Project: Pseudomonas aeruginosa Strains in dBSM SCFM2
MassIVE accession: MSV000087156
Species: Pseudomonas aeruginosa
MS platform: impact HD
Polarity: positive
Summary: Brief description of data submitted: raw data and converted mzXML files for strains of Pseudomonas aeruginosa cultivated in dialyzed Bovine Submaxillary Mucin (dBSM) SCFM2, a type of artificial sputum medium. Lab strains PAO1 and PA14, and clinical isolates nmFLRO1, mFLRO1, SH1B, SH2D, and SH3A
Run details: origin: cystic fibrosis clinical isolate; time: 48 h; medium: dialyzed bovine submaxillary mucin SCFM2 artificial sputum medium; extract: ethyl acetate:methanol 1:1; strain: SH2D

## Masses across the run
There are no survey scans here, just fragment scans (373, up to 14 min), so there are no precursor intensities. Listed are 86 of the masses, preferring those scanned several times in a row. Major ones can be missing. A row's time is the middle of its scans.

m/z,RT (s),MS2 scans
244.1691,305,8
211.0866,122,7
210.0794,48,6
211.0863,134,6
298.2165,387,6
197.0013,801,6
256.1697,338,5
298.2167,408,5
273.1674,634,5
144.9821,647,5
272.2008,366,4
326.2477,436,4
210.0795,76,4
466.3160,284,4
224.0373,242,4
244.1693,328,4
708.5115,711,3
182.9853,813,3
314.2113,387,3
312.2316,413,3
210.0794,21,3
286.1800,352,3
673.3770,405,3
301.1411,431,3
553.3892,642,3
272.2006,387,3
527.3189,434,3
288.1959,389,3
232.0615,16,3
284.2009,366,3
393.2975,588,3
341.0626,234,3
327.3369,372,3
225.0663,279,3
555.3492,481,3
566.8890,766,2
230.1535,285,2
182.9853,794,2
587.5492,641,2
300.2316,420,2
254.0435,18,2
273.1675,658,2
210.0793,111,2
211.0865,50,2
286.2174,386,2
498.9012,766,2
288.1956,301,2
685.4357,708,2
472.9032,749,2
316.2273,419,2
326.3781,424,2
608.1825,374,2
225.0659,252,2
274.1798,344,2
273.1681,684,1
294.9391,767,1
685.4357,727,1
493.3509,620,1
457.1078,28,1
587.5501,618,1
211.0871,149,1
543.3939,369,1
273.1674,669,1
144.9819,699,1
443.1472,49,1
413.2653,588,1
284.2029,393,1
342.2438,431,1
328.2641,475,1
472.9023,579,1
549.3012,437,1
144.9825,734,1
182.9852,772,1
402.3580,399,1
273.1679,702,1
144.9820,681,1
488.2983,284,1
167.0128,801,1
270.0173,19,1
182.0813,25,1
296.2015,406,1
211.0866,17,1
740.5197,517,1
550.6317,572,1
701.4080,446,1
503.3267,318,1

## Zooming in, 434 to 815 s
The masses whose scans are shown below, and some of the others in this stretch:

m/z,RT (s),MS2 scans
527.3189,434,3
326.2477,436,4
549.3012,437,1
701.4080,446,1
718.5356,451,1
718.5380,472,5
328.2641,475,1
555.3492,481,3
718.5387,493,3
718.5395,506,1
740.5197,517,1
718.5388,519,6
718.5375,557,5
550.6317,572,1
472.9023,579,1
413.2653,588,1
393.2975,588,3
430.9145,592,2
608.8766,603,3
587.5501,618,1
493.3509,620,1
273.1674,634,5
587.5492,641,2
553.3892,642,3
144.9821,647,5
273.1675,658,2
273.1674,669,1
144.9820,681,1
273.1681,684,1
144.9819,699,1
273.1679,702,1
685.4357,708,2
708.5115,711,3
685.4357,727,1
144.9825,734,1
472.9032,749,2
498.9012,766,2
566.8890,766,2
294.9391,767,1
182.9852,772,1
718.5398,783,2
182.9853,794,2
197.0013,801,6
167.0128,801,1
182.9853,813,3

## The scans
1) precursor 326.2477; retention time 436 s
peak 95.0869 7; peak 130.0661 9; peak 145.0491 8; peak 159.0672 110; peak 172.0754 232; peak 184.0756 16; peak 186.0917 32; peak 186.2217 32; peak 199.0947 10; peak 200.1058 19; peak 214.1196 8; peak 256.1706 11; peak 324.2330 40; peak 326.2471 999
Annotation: C22H32NO+; most likely C22H31NO as [M+H]+. No structure assigned. Likely class: Quinolines and derivatives.
Peak assignments: 159.0672 = C10H9NO+•; 172.0754 = C11H10NO+; 184.0756 = C12H10NO+; 186.0917 = C12H12NO+; 200.1058 = C13H14NO+; 326.2471 = C22H32NO+ precursor

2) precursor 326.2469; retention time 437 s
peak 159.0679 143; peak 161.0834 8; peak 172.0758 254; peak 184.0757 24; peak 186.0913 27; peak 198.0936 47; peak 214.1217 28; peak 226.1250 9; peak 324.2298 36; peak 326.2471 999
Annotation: C22H32NO+; most likely C22H31NO as [M+H]+. No structure assigned. Likely class: Quinolines and derivatives.
Peak assignments: 159.0679 = C10H9NO+•; 172.0758 = C11H10NO+; 184.0757 = C12H10NO+; 186.0913 = C12H12NO+; 214.1217 = C14H16NO+; 326.2471 = C22H32NO+ precursor

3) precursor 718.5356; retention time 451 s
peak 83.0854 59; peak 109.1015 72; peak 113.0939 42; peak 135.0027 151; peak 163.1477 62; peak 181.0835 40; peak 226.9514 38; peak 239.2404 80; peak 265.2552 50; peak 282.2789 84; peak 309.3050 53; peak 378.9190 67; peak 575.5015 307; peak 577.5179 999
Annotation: phosphatidylethanolamine; PE 34:1; C39H76NO8P; [M+H]+.
Peak assignments: 83.0854 = C6H11+; 109.1015 = C8H13+; 163.1477 = C12H19+; 282.2789 = C18H36NO+; 575.5015 = C37H67O4+; 577.5179 = C37H69O4+

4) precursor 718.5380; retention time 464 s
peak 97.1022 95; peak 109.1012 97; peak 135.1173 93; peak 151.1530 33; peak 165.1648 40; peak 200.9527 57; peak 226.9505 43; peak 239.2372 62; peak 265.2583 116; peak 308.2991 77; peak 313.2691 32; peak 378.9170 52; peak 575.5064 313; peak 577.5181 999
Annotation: PE 34:1, C39H76NO8P, [M+H]+; phosphatidylethanolamine by its class-specific fragments.
Peak assignments: 109.1012 = C8H13+; 135.1173 = C10H15+; 239.2372 = C16H31O+; 577.5181 = C37H69O4+

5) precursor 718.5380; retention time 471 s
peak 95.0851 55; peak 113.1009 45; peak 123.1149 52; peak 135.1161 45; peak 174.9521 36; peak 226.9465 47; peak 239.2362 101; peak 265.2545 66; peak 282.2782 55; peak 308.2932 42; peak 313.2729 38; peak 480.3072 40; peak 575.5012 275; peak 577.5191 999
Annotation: Level 3: PE 34:1 | C39H76NO8P | [M+H]+.
Peak assignments: 95.0851 = C7H11+; 135.1161 = C10H15+; 239.2362 = C16H31O+; 282.2782 = C18H36NO+; 308.2932 = C20H38NO+; 575.5012 = C37H67O4+; 577.5191 = C37H69O4+

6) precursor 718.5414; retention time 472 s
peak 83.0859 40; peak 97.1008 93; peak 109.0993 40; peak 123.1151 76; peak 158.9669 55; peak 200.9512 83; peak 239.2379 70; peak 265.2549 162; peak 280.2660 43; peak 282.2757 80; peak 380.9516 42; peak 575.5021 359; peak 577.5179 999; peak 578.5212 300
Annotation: Ion formula C39H77NO8P+; adduct and structure open. Likely class: Glycerophospholipids.
Peak assignments: 83.0859 = C6H11+; 97.1008 = C7H13+; 575.5021 = C37H67O4+; 577.5179 = C37H69O4+

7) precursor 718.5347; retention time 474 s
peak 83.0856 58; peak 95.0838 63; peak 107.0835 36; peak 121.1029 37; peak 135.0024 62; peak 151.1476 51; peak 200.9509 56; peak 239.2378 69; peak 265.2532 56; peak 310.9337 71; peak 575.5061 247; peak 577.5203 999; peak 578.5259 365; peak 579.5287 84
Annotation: Lipid: PE 34:1 (C39H76NO8P, [M+H]+).
Peak assignments: 83.0856 = C6H11+; 151.1476 = C11H19+; 265.2532 = C18H33O+; 577.5203 = C37H69O4+

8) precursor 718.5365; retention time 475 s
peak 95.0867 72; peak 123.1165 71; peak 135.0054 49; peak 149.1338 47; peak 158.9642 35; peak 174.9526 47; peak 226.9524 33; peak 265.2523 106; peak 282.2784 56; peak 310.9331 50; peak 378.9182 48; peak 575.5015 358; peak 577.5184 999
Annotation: [M+H]+ of PE 34:1, C39H76NO8P (rule-based lipid annotation). Sum composition; the individual chains are not resolved.
Peak assignments: 123.1165 = C9H15+; 265.2523 = C18H33O+; 282.2784 = C18H36NO+; 575.5015 = C37H67O4+; 577.5184 = C37H69O4+

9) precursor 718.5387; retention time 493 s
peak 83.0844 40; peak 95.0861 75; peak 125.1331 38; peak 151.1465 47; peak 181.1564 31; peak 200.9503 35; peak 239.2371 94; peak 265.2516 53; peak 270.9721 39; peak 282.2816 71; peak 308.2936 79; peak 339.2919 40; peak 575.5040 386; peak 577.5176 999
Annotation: PE 34:1, C39H76NO8P, [M+H]+; phosphatidylethanolamine by its class-specific fragments.
Peak assignments: 95.0861 = C7H11+; 239.2371 = C16H31O+; 265.2516 = C18H33O+; 308.2936 = C20H38NO+; 575.5040 = C37H67O4+; 577.5176 = C37H69O4+

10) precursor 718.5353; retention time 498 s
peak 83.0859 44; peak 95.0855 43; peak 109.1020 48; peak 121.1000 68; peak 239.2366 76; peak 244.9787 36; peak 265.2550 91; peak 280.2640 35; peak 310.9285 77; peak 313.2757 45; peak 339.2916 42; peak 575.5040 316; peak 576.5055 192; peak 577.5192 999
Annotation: Lipid: PE 34:1 (C39H76NO8P, [M+H]+).
Peak assignments: 83.0859 = C6H11+; 95.0855 = C7H11+; 109.1020 = C8H13+; 239.2366 = C16H31O+; 575.5040 = C37H67O4+; 577.5192 = C37H69O4+

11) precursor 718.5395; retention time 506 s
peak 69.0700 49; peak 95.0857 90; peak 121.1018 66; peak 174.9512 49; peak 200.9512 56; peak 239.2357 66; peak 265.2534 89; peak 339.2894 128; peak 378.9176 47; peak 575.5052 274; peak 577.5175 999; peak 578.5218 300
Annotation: Fragments are those of a phosphatidylethanolamine. Mass fits PE 34:1, C39H76NO8P, as [M+H]+.
Peak assignments: 69.0700 = C5H9+; 95.0857 = C7H11+; 121.1018 = C9H13+; 239.2357 = C16H31O+; 339.2894 = C21H39O3+; 577.5175 = C37H69O4+

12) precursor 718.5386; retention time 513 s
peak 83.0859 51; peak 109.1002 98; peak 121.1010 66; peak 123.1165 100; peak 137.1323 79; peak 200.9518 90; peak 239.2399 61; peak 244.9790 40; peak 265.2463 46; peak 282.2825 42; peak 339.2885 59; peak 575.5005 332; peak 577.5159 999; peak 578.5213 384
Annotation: Fragments are those of a phosphatidylethanolamine. Mass fits PE 34:1, C39H76NO8P, as [M+H]+. Only the total of carbons and double bonds is known.
Peak assignments: 83.0859 = C6H11+; 109.1002 = C8H13+; 121.1010 = C9H13+; 123.1165 = C9H15+; 137.1323 = C10H17+; 339.2885 = C21H39O3+; 575.5005 = C37H67O4+

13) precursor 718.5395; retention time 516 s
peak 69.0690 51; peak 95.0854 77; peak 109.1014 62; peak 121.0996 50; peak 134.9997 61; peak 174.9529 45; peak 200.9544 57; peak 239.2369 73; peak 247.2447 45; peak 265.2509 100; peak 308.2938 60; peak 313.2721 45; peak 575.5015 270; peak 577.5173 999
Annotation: Lipid: PE 34:1 (C39H76NO8P, [M+H]+).
Peak assignments: 69.0690 = C5H9+; 95.0854 = C7H11+; 109.1014 = C8H13+; 239.2369 = C16H31O+; 308.2938 = C20H38NO+; 313.2721 = C19H37O3+; 575.5015 = C37H67O4+; 577.5173 = C37H69O4+

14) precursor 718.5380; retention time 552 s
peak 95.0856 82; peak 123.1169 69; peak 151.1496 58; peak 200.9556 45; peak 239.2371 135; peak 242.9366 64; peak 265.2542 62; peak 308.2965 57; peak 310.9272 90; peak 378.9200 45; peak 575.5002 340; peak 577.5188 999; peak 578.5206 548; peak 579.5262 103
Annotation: phosphatidylethanolamine; PE 34:1; C39H76NO8P; [M+H]+.
Peak assignments: 95.0856 = C7H11+; 123.1169 = C9H15+; 239.2371 = C16H31O+; 577.5188 = C37H69O4+

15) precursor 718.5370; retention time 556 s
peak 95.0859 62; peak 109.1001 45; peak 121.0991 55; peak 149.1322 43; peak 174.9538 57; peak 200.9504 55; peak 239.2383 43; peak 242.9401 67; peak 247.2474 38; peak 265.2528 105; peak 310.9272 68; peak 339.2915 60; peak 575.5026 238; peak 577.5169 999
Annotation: phosphatidylethanolamine; PE 34:1; C39H76NO8P; [M+H]+.
Peak assignments: 95.0859 = C7H11+; 109.1001 = C8H13+; 149.1322 = C11H17+; 265.2528 = C18H33O+; 575.5026 = C37H67O4+; 577.5169 = C37H69O4+

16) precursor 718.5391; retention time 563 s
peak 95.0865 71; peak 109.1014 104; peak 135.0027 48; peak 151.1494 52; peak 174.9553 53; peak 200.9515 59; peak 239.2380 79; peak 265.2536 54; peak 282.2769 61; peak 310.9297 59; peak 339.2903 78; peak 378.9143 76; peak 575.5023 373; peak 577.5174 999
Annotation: phosphatidylethanolamine; PE 34:1; C39H76NO8P; [M+H]+.
Peak assignments: 109.1014 = C8H13+; 575.5023 = C37H67O4+; 577.5174 = C37H69O4+

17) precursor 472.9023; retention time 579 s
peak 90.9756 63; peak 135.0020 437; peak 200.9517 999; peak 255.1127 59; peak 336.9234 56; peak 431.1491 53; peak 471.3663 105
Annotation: Likely inorganic or metal-containing ion.

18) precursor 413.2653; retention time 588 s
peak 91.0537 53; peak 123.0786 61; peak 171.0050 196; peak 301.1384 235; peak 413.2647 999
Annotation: Best ion formula, uncertain: C24H38NaO4+. Likely class: Benzene and substituted derivatives.
Peak assignments: 91.0537 = C7H7+; 123.0786 = C6H12NaO+; 413.2647 = C24H38NaO4+ precursor

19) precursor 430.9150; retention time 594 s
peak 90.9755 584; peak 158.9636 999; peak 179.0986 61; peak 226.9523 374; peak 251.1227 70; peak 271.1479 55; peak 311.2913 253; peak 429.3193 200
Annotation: Likely salt cluster ion.

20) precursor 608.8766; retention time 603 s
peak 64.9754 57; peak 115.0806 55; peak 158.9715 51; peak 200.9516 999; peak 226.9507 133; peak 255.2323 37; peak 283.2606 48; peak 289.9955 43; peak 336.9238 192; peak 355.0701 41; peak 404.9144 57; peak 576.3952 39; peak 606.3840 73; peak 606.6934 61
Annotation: Likely inorganic or metal-containing ion.

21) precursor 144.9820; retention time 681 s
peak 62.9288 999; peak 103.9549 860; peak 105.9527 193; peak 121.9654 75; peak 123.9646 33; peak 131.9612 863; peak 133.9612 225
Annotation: Likely inorganic or metal-containing ion.

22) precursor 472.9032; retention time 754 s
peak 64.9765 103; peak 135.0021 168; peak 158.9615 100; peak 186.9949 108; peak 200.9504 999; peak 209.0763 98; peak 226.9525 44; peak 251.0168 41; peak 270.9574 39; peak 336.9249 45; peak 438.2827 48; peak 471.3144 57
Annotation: Likely inorganic or metal-containing ion.

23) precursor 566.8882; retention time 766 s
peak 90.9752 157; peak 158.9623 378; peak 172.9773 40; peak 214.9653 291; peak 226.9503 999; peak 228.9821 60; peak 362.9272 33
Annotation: Likely salt cluster ion.

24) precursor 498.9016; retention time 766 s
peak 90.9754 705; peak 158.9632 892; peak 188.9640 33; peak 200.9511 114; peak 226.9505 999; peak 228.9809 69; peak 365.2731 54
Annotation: Likely salt cluster ion.

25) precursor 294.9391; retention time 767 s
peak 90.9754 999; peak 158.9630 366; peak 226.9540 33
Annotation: Likely salt cluster ion.

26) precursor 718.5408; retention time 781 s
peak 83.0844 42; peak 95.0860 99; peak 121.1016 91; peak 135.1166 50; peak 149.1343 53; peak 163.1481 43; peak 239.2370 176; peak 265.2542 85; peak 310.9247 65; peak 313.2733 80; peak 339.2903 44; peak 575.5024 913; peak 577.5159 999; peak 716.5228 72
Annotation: Lipid: PE 34:1 (C39H76NO8P, [M+H]+).
Peak assignments: 83.0844 = C6H11+; 95.0860 = C7H11+; 121.1016 = C9H13+; 135.1166 = C10H15+; 163.1481 = C12H19+; 239.2370 = C16H31O+; 313.2733 = C19H37O3+; 575.5024 = C37H67O4+

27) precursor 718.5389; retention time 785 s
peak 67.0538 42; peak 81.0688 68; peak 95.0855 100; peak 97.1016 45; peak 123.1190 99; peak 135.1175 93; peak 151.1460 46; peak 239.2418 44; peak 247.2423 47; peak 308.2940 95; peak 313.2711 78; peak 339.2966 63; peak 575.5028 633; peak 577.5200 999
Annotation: [M+H]+ of PE 34:1, C39H76NO8P (rule-based lipid annotation).
Peak assignments: 67.0538 = C5H7+; 81.0688 = C6H9+; 95.0855 = C7H11+; 97.1016 = C7H13+; 135.1175 = C10H15+; 247.2423 = C18H31+; 308.2940 = C20H38NO+; 575.5028 = C37H67O4+; 577.5200 = C37H69O4+

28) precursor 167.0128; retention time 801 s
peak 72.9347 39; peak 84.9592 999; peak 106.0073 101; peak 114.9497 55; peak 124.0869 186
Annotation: Likely inorganic or metal-containing ion.

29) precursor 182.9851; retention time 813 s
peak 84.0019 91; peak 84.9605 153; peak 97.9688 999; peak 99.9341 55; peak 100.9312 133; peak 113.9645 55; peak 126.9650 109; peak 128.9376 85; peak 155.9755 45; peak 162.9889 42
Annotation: Likely inorganic or metal-containing ion.

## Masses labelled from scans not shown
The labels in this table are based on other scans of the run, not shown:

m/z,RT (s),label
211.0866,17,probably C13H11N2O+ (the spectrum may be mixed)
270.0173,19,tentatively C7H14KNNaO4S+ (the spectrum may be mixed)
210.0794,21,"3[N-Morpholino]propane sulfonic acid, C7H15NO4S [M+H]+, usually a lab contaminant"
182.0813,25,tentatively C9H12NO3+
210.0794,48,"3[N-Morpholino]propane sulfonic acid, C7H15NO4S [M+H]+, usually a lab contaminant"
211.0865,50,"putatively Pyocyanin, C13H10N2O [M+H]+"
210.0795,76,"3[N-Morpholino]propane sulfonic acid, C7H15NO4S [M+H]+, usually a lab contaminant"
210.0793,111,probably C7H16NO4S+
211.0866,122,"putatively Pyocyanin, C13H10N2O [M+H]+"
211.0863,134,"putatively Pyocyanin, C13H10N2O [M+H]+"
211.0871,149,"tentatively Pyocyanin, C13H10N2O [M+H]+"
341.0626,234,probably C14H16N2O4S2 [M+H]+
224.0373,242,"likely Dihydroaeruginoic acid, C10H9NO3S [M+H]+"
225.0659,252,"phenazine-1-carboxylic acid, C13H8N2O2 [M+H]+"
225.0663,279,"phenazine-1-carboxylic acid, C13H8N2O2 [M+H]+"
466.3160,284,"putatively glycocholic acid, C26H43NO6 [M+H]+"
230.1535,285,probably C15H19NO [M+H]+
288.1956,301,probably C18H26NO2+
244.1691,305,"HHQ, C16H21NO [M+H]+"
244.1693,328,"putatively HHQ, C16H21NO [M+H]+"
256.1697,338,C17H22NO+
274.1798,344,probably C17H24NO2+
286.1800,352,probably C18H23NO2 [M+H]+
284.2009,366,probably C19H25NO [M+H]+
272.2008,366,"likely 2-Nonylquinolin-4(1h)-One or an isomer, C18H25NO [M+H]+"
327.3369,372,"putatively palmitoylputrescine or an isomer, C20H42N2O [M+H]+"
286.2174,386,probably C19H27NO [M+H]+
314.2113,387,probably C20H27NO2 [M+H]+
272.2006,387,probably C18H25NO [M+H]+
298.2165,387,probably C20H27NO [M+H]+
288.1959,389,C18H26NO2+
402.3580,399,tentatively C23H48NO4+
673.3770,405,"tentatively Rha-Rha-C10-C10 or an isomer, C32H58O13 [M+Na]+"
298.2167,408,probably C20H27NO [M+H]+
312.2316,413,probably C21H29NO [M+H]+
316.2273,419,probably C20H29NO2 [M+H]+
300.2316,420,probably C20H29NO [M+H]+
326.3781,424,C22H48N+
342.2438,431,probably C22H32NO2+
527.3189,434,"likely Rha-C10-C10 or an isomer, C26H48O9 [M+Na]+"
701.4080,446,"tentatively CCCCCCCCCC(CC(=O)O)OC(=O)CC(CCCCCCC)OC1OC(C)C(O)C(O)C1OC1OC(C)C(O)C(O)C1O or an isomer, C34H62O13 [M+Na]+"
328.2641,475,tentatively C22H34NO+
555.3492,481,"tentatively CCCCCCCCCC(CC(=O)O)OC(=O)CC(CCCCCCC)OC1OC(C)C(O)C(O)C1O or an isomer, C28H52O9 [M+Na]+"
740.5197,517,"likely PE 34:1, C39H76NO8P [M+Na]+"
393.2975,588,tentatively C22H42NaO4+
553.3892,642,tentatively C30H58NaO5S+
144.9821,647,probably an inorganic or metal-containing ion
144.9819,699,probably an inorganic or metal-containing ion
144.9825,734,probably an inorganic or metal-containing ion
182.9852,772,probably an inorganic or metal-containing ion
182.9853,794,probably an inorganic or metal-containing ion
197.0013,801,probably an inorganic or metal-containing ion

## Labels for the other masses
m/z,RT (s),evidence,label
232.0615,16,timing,"probably [M+Na]+ of the molecule that gives 210.0794 (3[N-Morpholino]propane sulfonic acid), usually a lab contaminant"
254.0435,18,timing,"probably [M+2Na-H]+ of the molecule that gives 210.0794 (3[N-Morpholino]propane sulfonic acid), usually a lab contaminant"
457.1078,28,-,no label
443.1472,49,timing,probably [2M+Na]+ of the molecule that gives 211.0865 (putatively Pyocyanin)
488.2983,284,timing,probably [M+Na]+ of the molecule that gives 466.3160 (putatively glycocholic acid)
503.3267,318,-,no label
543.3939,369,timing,probably [2M+H]+ of the molecule that gives 272.2008 (likely 2-Nonylquinolin-4(1h)-One or an isomer)
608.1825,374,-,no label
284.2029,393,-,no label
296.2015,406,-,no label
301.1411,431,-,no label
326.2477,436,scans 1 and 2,probably C22H31NO [M+H]+
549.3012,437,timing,probably [M+2Na-H]+ of the molecule that gives 527.3189 (likely Rha-C10-C10 or an isomer)
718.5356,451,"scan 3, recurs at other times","PE 34:1, C39H76NO8P [M+H]+ (perhaps background, or a peak's tail)"
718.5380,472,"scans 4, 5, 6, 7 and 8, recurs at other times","PE 34:1, C39H76NO8P [M+H]+ (perhaps background, or a peak's tail)"
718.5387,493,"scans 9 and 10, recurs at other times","PE 34:1, C39H76NO8P [M+H]+ (perhaps background, or a peak's tail)"
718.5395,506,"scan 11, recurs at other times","PE 34:1, C39H76NO8P [M+H]+ (perhaps background, or a peak's tail)"
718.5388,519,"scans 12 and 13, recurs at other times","PE 34:1, C39H76NO8P [M+H]+ (perhaps background, or a peak's tail)"
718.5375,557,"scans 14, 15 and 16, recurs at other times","PE 34:1, C39H76NO8P [M+H]+ (perhaps background, or a peak's tail)"
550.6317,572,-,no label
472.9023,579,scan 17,probably an inorganic or metal-containing ion
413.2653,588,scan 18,tentatively C24H38NaO4+
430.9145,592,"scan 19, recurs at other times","probably a salt cluster ion (perhaps background, or a peak's tail)"
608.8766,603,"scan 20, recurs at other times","probably an inorganic or metal-containing ion (perhaps background, or a peak's tail)"
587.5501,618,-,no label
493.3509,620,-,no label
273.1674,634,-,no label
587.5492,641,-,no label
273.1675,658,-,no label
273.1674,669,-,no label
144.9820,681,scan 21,probably an inorganic or metal-containing ion
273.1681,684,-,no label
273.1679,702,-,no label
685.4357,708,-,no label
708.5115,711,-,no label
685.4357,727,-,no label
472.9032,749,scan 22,probably an inorganic or metal-containing ion
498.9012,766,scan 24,probably a salt cluster ion
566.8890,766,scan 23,probably a salt cluster ion
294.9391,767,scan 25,probably a salt cluster ion
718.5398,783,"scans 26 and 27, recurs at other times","PE 34:1, C39H76NO8P [M+H]+ (perhaps background, or a peak's tail)"
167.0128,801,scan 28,probably an inorganic or metal-containing ion
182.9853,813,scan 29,probably an inorganic or metal-containing ion

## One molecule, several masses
- At 21 s, 3 masses probably come from one molecule, 3[N-Morpholino]propane sulfonic acid (C7H15NO4S), usually a lab contaminant: 210.0794 [M+H]+, 232.0615 [M+Na]+ and 254.0435 [M+2Na-H]+.
- At 50 s, 2 masses probably come from one molecule, putatively Pyocyanin (C13H10N2O): 211.0865 [M+H]+ and 443.1472 [2M+Na]+.
- At 284 s, 2 masses probably come from one molecule, putatively glycocholic acid (C26H43NO6): 466.3160 [M+H]+ and 488.2983 [M+Na]+.
- At 366 s, 2 masses probably come from one molecule, likely 2-Nonylquinolin-4(1h)-One or an isomer (C18H25NO): 272.2008 [M+H]+ and 543.3939 [2M+H]+.
- At 434 s, 2 masses probably come from one molecule, likely Rha-C10-C10 or an isomer (C26H48O9): 527.3189 [M+Na]+ and 549.3012 [M+2Na-H]+.